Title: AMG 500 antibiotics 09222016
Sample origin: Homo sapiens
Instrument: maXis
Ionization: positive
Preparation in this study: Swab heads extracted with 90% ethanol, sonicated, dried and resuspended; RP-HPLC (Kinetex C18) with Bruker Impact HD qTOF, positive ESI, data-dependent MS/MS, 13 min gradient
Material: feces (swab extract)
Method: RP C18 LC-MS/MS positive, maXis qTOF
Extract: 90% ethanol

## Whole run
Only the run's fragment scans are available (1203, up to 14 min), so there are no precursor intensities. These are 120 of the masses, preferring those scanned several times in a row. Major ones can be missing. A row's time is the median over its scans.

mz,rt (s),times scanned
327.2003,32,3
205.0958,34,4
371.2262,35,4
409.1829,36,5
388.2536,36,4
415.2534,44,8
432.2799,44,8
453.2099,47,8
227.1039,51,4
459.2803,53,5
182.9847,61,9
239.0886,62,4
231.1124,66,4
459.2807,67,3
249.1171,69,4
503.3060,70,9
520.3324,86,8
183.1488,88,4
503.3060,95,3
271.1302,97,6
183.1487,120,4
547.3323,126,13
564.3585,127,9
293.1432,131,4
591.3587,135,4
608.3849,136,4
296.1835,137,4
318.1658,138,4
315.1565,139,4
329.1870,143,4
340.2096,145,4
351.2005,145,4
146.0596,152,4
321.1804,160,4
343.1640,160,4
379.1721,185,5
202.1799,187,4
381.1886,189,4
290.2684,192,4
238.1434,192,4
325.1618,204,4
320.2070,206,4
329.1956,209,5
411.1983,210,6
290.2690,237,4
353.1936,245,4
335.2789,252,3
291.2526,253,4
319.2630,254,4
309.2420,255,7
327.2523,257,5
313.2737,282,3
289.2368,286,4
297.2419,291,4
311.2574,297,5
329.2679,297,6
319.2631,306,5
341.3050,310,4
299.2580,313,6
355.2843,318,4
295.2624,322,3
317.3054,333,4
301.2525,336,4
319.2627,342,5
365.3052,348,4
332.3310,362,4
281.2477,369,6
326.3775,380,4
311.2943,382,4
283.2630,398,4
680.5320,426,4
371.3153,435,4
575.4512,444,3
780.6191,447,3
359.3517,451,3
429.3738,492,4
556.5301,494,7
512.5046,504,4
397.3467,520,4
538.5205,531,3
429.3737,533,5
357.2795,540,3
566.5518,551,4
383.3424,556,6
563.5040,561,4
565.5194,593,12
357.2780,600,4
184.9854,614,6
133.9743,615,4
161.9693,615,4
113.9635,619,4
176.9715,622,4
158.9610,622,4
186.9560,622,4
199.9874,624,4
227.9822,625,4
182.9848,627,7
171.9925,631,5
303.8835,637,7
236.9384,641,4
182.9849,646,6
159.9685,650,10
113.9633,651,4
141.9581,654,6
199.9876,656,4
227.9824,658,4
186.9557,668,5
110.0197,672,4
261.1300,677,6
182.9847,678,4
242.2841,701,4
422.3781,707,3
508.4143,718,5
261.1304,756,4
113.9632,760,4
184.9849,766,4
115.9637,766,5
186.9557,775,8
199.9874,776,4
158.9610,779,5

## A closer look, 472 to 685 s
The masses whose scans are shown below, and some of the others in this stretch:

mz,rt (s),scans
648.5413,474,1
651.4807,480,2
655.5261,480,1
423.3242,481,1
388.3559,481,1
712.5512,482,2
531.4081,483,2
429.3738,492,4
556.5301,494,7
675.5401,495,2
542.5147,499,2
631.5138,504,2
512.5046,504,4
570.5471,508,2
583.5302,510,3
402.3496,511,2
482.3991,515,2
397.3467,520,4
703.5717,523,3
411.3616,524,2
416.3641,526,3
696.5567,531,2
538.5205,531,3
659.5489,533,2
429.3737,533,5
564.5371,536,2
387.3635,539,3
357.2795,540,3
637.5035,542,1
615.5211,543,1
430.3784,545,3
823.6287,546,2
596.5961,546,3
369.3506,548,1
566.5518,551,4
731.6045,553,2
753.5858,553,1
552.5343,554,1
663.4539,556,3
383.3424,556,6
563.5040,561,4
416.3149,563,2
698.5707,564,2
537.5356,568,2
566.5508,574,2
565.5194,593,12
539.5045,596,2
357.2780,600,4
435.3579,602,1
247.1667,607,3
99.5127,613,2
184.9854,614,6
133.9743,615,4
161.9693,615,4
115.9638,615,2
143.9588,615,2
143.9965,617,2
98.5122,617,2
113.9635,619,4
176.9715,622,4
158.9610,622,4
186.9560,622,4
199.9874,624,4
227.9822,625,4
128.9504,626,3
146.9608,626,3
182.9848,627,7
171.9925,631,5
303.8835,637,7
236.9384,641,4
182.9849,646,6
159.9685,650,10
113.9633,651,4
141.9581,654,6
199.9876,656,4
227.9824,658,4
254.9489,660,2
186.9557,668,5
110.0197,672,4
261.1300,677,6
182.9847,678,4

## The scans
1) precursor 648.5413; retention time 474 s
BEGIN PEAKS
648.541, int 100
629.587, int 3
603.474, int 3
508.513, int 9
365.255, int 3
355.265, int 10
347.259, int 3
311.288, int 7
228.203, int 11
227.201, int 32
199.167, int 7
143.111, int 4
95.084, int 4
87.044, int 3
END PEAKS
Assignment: Small ions: 87.044 C4H7O2+.

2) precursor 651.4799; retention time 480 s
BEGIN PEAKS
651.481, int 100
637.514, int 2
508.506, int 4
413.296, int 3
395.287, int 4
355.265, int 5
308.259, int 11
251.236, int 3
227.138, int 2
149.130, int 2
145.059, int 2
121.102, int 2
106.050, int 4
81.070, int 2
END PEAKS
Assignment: Small ions: 145.059 C5H9N2O3+, 121.102 C9H13+, 106.050 C3H8NO3+, 81.070 C6H9+.

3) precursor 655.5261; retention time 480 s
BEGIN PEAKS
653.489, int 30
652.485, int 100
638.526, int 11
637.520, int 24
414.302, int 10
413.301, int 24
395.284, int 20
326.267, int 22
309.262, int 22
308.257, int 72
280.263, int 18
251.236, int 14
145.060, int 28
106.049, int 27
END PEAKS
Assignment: Ion C37H71N2O7+, likely [M+H]+ of C37H70N2O7; structure open.
Ranked candidates for C37H70N2O7 [M+H]+: 45% CC(C)CCCCCCCCCCCC(=O)OC(CCCCCCCCCCCC(C)C)CC(=O)NCC(=O)NC(CO)C(=O)O; 7% NAGlySer 15:0/17:0, CCCCCCCCCCCCCCC(=O)OC(CCCCCCCC)CCCCCCCC(=O)NCC(=O)NC(CO)C(=O)O; 48% not listed
Annotated peaks: m/z 106.049 C3H8NO3+; m/z 145.060 C5H9N2O3+; m/z 251.236 C17H31O+; m/z 280.263 C18H34NO+; m/z 308.257 C19H34NO2+; m/z 326.267 C19H36NO3+; m/z 413.301 C22H41N2O5+

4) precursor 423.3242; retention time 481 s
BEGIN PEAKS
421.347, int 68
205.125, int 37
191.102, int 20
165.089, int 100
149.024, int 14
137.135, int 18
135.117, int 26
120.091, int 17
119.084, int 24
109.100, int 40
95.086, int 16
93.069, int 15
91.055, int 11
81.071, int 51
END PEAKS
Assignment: Ion formula C29H43O2+; adduct and structure open.

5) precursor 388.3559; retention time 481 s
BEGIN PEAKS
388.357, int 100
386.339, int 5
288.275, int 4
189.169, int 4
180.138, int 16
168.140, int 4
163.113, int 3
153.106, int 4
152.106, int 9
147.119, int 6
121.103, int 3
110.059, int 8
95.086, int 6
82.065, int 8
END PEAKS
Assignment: Tentative composition C24H47NNaO+. This ion alone may not settle the call.

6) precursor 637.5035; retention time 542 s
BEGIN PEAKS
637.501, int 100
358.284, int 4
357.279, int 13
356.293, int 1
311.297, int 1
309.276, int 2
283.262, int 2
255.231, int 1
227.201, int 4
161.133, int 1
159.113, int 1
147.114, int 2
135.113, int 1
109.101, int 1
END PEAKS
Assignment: Tentative composition C33H69N2O9+. This scan alone may not settle the call.

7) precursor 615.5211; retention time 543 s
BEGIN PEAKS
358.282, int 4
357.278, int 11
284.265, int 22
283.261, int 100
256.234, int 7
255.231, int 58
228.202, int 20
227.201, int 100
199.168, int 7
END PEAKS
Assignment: Tentative composition C36H71O7+.
Ranked candidates for C36H70O7 [M+H]+: 43% CCCCCCCCCCCCCCCC(=O)OCCOCCOCCOCCOC(=O)CCCCCCCCCCC; 57% not listed
Annotated peaks: m/z 199.168 C12H23O2+; m/z 227.201 C14H27O2+; m/z 255.231 C16H31O2+; m/z 283.261 C18H35O2+

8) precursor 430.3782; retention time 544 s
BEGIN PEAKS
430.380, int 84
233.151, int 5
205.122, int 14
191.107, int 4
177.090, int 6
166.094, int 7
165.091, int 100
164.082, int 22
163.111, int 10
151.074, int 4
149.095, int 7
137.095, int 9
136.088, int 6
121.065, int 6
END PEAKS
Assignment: Tentative composition C29H49O2+. The selected precursor is its M+1 isotope peak.

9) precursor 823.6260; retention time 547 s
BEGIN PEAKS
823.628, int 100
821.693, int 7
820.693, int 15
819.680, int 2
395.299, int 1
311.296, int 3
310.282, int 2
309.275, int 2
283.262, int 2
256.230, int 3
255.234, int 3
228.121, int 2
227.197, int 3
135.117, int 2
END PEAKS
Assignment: Small ions: 135.117 C10H15+.

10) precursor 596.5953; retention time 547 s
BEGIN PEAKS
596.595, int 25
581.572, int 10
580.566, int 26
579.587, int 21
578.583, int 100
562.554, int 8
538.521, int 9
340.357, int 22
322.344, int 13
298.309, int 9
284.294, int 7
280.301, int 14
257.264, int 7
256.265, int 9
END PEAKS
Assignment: Likely the lipid Cer 38:0;O2 (C38H77NO3, [M+H]+).
Annotated peaks: m/z 280.301 C19H38N+; m/z 284.294 C18H38NO+; m/z 298.309 C19H40NO+; m/z 322.344 C22H44N+; m/z 340.357 C22H46NO+; m/z 538.521 C34H68NO3+ (loss of C4H10); m/z 562.554 C37H72NO2+; m/z 578.583 C38H76NO2+ (loss of H2O); m/z 580.566 C37H74NO3+ (loss of CH4); m/z 596.595 precursor

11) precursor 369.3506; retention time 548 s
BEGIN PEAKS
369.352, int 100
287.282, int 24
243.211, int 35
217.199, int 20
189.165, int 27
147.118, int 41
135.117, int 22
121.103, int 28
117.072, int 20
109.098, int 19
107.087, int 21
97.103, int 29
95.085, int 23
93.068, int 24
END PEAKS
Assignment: Ion formula C27H45+; adduct and structure open.

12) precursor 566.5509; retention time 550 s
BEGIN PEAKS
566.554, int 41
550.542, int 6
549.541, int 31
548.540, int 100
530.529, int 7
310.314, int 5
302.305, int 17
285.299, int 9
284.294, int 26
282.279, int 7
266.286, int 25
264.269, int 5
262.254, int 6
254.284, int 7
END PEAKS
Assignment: A weak lead: Cer 36:1;O2, C36H71NO3, [M+H]+.
Annotated peaks: m/z 254.284 C17H36N+; m/z 262.254 C18H32N+; m/z 264.269 C18H34N+; m/z 282.279 C18H36NO+; m/z 284.294 C18H38NO+; m/z 302.305 C18H40NO2+; m/z 530.529 C36H68NO+ (loss of 2 H2O); m/z 548.540 C36H70NO2+ (loss of H2O); m/z 566.554 precursor

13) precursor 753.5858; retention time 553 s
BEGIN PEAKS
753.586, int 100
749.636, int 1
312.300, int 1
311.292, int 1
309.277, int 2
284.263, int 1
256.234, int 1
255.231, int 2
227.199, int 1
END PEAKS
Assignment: Tentative composition C44H81O9+. This scan alone may not settle the call.
Ranked candidates for C44H80O9 [M+H]+: 26% CCCCCCCCCCCCCCCC(=O)OCCOCCOCCOCCOCCOCCOCCOc1ccc(CCCCCCCC)cc1; 74% not listed
Annotated peaks: m/z 227.199 C14H27O2+; m/z 255.231 C16H31O2+; m/z 309.277 C20H37O2+; m/z 311.292 C20H39O2+; m/z 753.586 precursor

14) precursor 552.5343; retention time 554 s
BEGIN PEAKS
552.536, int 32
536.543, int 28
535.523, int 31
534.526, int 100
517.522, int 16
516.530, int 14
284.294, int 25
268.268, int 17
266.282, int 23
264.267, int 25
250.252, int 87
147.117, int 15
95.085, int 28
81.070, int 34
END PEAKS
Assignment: Ion C35H70NO3+, likely [M+H]+ of C35H69NO3; structure open.
Annotated peaks: m/z 81.070 C6H9+; m/z 95.085 C7H11+; m/z 147.117 C11H15+; m/z 250.252 C17H32N+; m/z 264.267 C18H34N+; m/z 266.282 C18H36N+; m/z 284.294 C18H38NO+; m/z 534.526 C35H68NO2+ (loss of H2O); m/z 552.536 precursor

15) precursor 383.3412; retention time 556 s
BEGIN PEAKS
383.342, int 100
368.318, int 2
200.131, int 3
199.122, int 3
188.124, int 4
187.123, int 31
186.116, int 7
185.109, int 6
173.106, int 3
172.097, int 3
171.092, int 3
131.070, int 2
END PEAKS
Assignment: Tentative composition C26H43N2+. This scan alone may not settle the call.
Annotated peaks: m/z 171.092 C11H11N2+; m/z 173.106 C11H13N2+; m/z 187.123 C12H15N2+ (loss of C14H28); m/z 199.122 C13H15N2+ (loss of C13H28); m/z 383.342 precursor

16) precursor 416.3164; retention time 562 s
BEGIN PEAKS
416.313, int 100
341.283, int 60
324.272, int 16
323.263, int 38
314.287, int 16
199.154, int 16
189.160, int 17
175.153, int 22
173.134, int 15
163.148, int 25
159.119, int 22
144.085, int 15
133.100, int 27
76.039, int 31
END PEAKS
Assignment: Likely Glycolithocholic acid, CC(CCC(=O)NCC(=O)O)C1CCC2C3CCC4CC(O)CCC4(C)C3CCC12C or a close isomer (C26H43NO4, [M+H-H2O]+).

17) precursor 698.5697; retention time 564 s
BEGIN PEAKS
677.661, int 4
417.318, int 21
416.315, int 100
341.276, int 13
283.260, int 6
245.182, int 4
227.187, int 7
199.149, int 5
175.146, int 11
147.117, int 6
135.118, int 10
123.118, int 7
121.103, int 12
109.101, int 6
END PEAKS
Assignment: Ion C44H76NO5+, likely [M+H]+ of C44H75NO5; structure open. This scan alone may not settle the call.
Ranked candidates for C44H75NO5 [M+H]+: 40% CCCCCCCCC=CCCCCCCCC(=O)OC1CCC2(C)C(CCC3C2CCC2(C)C(C(C)CCC(=O)NCC(=O)O)CCC32)C1; 60% not listed
Annotated peaks: m/z 109.101 C8H13+; m/z 147.117 C11H15+; m/z 199.149 C15H19+; m/z 416.315 C26H42NO3+

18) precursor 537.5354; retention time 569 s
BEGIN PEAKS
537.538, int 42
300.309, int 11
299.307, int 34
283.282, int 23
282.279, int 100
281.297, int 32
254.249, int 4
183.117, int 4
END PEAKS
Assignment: [M+H]+ of C34H68N2O2; a weak lead is N-[2-(hexadecanoylamino)ethyl]hexadecanamide, CCCCCCCCCCCCCCCC(=O)NCCNC(=O)CCCCCCCCCCCCCCC or something close to it. Class: Fatty Acyls. This scan alone may not settle the call.
Annotated peaks: m/z 282.279 C18H36NO+; m/z 537.538 precursor

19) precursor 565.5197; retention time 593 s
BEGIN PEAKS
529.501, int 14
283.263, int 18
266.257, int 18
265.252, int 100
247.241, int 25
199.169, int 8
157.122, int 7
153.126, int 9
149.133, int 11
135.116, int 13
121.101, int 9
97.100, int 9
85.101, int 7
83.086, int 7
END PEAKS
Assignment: Ion formula C36H69O4+; adduct and structure open.
Annotated peaks: m/z 83.086 C6H11+; m/z 85.101 C6H13+; m/z 97.100 C7H13+; m/z 121.101 C9H13+; m/z 135.116 C10H15+; m/z 149.133 C11H17+; m/z 153.126 C10H17O+; m/z 157.122 C9H17O2+; m/z 199.169 C12H23O2+; m/z 247.241 C18H31+; m/z 265.252 C18H33O+; m/z 283.263 C18H35O2+

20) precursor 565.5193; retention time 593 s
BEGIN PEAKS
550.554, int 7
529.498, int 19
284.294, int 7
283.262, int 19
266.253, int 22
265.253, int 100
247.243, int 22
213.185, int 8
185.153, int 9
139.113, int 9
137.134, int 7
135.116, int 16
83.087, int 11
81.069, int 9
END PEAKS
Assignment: Ion formula C36H69O4+; adduct and structure open. Class: Fatty Acyls.
Annotated peaks: m/z 81.069 C6H9+; m/z 135.116 C10H15+; m/z 185.153 C11H21O2+; m/z 213.185 C13H25O2+; m/z 247.243 C18H31+; m/z 265.253 C18H33O+; m/z 283.262 C18H35O2+; m/z 529.498 C36H65O2+ (loss of 2 H2O)

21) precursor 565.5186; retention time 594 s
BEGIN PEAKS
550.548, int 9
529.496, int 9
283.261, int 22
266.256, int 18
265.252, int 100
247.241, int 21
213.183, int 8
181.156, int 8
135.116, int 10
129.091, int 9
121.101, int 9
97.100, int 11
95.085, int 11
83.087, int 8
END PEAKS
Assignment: Ion formula C36H69O4+; adduct and structure open.
Annotated peaks: m/z 95.085 C7H11+; m/z 121.101 C9H13+; m/z 129.091 C7H13O2+; m/z 135.116 C10H15+; m/z 247.241 C18H31+; m/z 265.252 C18H33O+; m/z 283.261 C18H35O2+; m/z 529.496 C36H65O2+ (loss of 2 H2O)

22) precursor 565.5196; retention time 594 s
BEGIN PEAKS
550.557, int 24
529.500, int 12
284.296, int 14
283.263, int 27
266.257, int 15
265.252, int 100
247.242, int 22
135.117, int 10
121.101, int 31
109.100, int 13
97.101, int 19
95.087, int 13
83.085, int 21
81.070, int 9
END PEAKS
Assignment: Ion formula C36H69O4+; adduct and structure open. Class: Fatty Acyls.
Annotated peaks: m/z 81.070 C6H9+; m/z 83.085 C6H11+; m/z 97.101 C7H13+; m/z 109.100 C8H13+; m/z 121.101 C9H13+; m/z 135.117 C10H15+; m/z 247.242 C18H31+; m/z 265.252 C18H33O+; m/z 283.263 C18H35O2+

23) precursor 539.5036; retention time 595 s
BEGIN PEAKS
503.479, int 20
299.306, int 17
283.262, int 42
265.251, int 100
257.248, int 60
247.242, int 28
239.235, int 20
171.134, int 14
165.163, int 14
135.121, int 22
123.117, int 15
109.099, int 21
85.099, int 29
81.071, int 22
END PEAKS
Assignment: Tentative composition C34H67O4+.
Annotated peaks: m/z 123.117 C9H15+; m/z 165.163 C12H21+; m/z 239.235 C16H31O+; m/z 247.242 C18H31+; m/z 257.248 C16H33O2+; m/z 265.251 C18H33O+; m/z 283.262 C18H35O2+; m/z 503.479 C34H63O2+ (loss of 2 H2O)

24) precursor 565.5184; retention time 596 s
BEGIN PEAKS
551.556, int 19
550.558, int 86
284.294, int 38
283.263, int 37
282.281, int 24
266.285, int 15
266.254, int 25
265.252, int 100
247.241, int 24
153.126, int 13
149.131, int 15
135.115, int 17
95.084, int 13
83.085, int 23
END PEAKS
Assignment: Ion formula C36H69O4+; adduct and structure open.
Annotated peaks: m/z 83.085 C6H11+; m/z 149.131 C11H17+; m/z 153.126 C10H17O+; m/z 247.241 C18H31+; m/z 265.252 C18H33O+; m/z 283.263 C18H35O2+

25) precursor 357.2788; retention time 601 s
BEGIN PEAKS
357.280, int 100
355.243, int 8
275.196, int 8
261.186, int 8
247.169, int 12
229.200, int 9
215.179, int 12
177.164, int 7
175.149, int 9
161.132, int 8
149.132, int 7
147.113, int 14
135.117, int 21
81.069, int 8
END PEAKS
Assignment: Ion formula C24H37O2+; adduct and structure open.

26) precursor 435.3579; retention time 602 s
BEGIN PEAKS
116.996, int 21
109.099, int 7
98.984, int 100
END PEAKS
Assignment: [M+H]+ of C24H51O4P; best candidate, uncertain: Tris(2-ethylhexyl)phosphate, CCCCC(CC)COP(=O)(OCC(CC)CCCC)OCC(CC)CCCC. This scan alone may not settle the call.
Ranked candidates for C24H51O4P [M+H]+: 52% Tris(2-ethylhexyl)phosphate, CCCCC(CC)COP(=O)(OCC(CC)CCCC)OCC(CC)CCCC; 12% trioctyl phosphate, CCCCCCCCOP(=O)(OCCCCCCCC)OCCCCCCCC; 5% tris(6-methylheptan-2-yl) phosphate, CC(C)CCCC(C)OP(=O)(OC(C)CCCC(C)C)OC(C)CCCC(C)C; 4% trioctan-4-yl phosphate, CCCCC(CCC)OP(=O)(OC(CCC)CCCC)OC(CCC)CCCC; 4% tris(5-methylheptyl) phosphate, CCC(C)CCCCOP(=O)(OCCCCC(C)CC)OCCCCC(C)CC; 23% not listed
Annotated peaks: m/z 98.984 H4O4P+

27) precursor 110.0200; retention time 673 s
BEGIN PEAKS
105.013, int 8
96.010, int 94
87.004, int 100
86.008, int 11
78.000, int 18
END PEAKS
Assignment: Likely inorganic or metal-containing ion.

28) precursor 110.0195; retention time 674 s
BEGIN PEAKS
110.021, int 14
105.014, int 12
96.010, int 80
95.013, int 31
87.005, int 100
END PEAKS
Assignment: Likely inorganic or metal-containing ion. This scan alone may not settle the call.

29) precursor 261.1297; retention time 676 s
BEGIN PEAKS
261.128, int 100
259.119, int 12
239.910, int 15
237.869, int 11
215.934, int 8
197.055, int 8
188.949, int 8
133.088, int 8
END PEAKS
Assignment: Tentative composition C10H22NaO6+. This ion alone may not settle the call.

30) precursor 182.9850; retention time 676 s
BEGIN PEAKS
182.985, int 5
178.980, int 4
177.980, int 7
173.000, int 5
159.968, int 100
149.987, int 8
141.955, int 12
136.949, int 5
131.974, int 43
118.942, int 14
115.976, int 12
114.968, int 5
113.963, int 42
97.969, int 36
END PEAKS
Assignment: Likely inorganic or metal-containing ion.

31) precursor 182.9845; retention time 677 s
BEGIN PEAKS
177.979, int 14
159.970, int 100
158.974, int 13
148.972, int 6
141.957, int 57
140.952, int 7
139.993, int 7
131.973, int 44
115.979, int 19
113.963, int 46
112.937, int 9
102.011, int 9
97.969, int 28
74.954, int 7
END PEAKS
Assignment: Likely inorganic or metal-containing ion.

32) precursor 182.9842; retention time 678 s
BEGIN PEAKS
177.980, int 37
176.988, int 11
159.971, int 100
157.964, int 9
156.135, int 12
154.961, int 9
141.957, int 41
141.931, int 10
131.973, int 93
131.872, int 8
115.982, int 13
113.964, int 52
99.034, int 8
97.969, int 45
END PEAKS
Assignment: Likely inorganic or metal-containing ion.

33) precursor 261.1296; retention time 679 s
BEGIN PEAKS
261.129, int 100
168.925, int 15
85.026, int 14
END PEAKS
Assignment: Tentative composition C10H22NaO6+. This ion alone may not settle the call.

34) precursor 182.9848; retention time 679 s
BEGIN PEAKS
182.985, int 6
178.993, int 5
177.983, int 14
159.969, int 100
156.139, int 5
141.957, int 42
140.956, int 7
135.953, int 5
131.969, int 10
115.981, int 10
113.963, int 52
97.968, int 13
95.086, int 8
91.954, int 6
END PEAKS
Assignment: Likely inorganic or metal-containing ion.

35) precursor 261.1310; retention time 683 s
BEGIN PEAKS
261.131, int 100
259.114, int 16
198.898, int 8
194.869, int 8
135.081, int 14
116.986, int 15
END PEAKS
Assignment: Tentative composition C10H22NaO6+. This ion alone may not settle the call.

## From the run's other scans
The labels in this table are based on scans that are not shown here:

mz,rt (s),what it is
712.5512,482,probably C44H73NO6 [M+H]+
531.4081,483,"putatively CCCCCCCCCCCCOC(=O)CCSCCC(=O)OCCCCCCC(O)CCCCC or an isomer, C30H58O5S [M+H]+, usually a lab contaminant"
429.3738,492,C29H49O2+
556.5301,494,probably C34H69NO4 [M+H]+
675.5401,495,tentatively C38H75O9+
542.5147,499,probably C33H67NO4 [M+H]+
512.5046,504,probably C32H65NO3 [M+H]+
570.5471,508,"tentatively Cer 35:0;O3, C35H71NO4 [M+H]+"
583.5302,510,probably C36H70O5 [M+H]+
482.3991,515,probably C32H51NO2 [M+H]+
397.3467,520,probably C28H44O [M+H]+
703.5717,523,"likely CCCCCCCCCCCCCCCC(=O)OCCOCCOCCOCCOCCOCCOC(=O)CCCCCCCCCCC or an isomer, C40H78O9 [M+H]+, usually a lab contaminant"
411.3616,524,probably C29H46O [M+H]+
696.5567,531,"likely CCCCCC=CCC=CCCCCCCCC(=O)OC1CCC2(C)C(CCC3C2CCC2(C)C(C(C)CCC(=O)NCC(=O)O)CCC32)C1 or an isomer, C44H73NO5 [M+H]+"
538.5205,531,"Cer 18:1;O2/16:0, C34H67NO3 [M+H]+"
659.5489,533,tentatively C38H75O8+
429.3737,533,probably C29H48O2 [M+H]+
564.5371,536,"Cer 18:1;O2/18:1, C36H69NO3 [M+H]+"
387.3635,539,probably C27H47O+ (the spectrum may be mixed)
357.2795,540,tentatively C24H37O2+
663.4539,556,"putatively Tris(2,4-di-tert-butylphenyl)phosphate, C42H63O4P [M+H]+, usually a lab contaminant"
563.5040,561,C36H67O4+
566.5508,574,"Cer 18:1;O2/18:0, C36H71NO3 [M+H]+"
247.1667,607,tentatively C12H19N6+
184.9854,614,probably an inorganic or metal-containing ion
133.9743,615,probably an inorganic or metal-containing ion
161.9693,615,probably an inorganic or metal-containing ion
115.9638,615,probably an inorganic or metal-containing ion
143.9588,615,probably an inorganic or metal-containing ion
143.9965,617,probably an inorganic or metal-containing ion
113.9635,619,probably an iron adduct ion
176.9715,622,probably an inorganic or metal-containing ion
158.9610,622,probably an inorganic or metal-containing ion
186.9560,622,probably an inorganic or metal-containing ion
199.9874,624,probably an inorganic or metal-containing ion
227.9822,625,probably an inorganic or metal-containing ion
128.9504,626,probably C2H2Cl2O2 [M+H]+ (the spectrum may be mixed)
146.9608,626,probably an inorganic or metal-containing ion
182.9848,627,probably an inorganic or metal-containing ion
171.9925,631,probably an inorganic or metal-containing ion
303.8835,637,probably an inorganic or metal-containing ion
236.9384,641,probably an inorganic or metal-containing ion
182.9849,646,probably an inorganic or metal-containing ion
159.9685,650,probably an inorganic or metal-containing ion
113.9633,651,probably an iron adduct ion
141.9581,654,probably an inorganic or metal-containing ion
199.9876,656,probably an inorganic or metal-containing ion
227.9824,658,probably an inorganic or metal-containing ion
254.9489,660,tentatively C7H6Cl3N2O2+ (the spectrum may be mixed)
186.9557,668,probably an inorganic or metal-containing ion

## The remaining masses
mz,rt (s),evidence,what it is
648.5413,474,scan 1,no label
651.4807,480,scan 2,no label
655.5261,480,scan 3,probably C37H70N2O7 [M+H]+
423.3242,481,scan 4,probably C29H43O2+
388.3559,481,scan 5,tentatively C24H47NNaO+
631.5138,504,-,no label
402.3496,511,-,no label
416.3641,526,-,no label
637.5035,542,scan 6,tentatively C33H69N2O9+
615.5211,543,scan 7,tentatively C36H71O7+
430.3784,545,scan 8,perhaps an isotope peak of C29H49O2+
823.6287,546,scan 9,no label
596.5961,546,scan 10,"likely Cer 38:0;O2, C38H77NO3 [M+H]+"
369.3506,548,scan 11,probably C27H45+
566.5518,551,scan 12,"tentatively Cer 36:1;O2, C36H71NO3 [M+H]+"
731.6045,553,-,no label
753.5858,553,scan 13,tentatively C44H81O9+
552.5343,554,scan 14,probably C35H69NO3 [M+H]+
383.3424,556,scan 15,tentatively C26H43N2+
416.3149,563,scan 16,"likely Glycolithocholic acid or an isomer, C26H43NO4 [M+H-H2O]+"
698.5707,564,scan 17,probably C44H75NO5 [M+H]+
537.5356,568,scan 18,"tentatively N-[2-(hexadecanoylamino)ethyl]hexadecanamide or an isomer, C34H68N2O2 [M+H]+, usually a lab contaminant"
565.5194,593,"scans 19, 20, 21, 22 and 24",C36H69O4+
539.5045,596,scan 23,tentatively C34H67O4+
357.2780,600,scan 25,probably C24H37O2+
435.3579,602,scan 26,"tentatively Tris(2-ethylhexyl)phosphate, C24H51O4P [M+H]+, usually a lab contaminant"
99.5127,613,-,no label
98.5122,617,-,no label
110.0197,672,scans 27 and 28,probably an inorganic or metal-containing ion
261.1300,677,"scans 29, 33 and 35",tentatively C10H22NaO6+
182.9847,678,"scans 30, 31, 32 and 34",probably an inorganic or metal-containing ion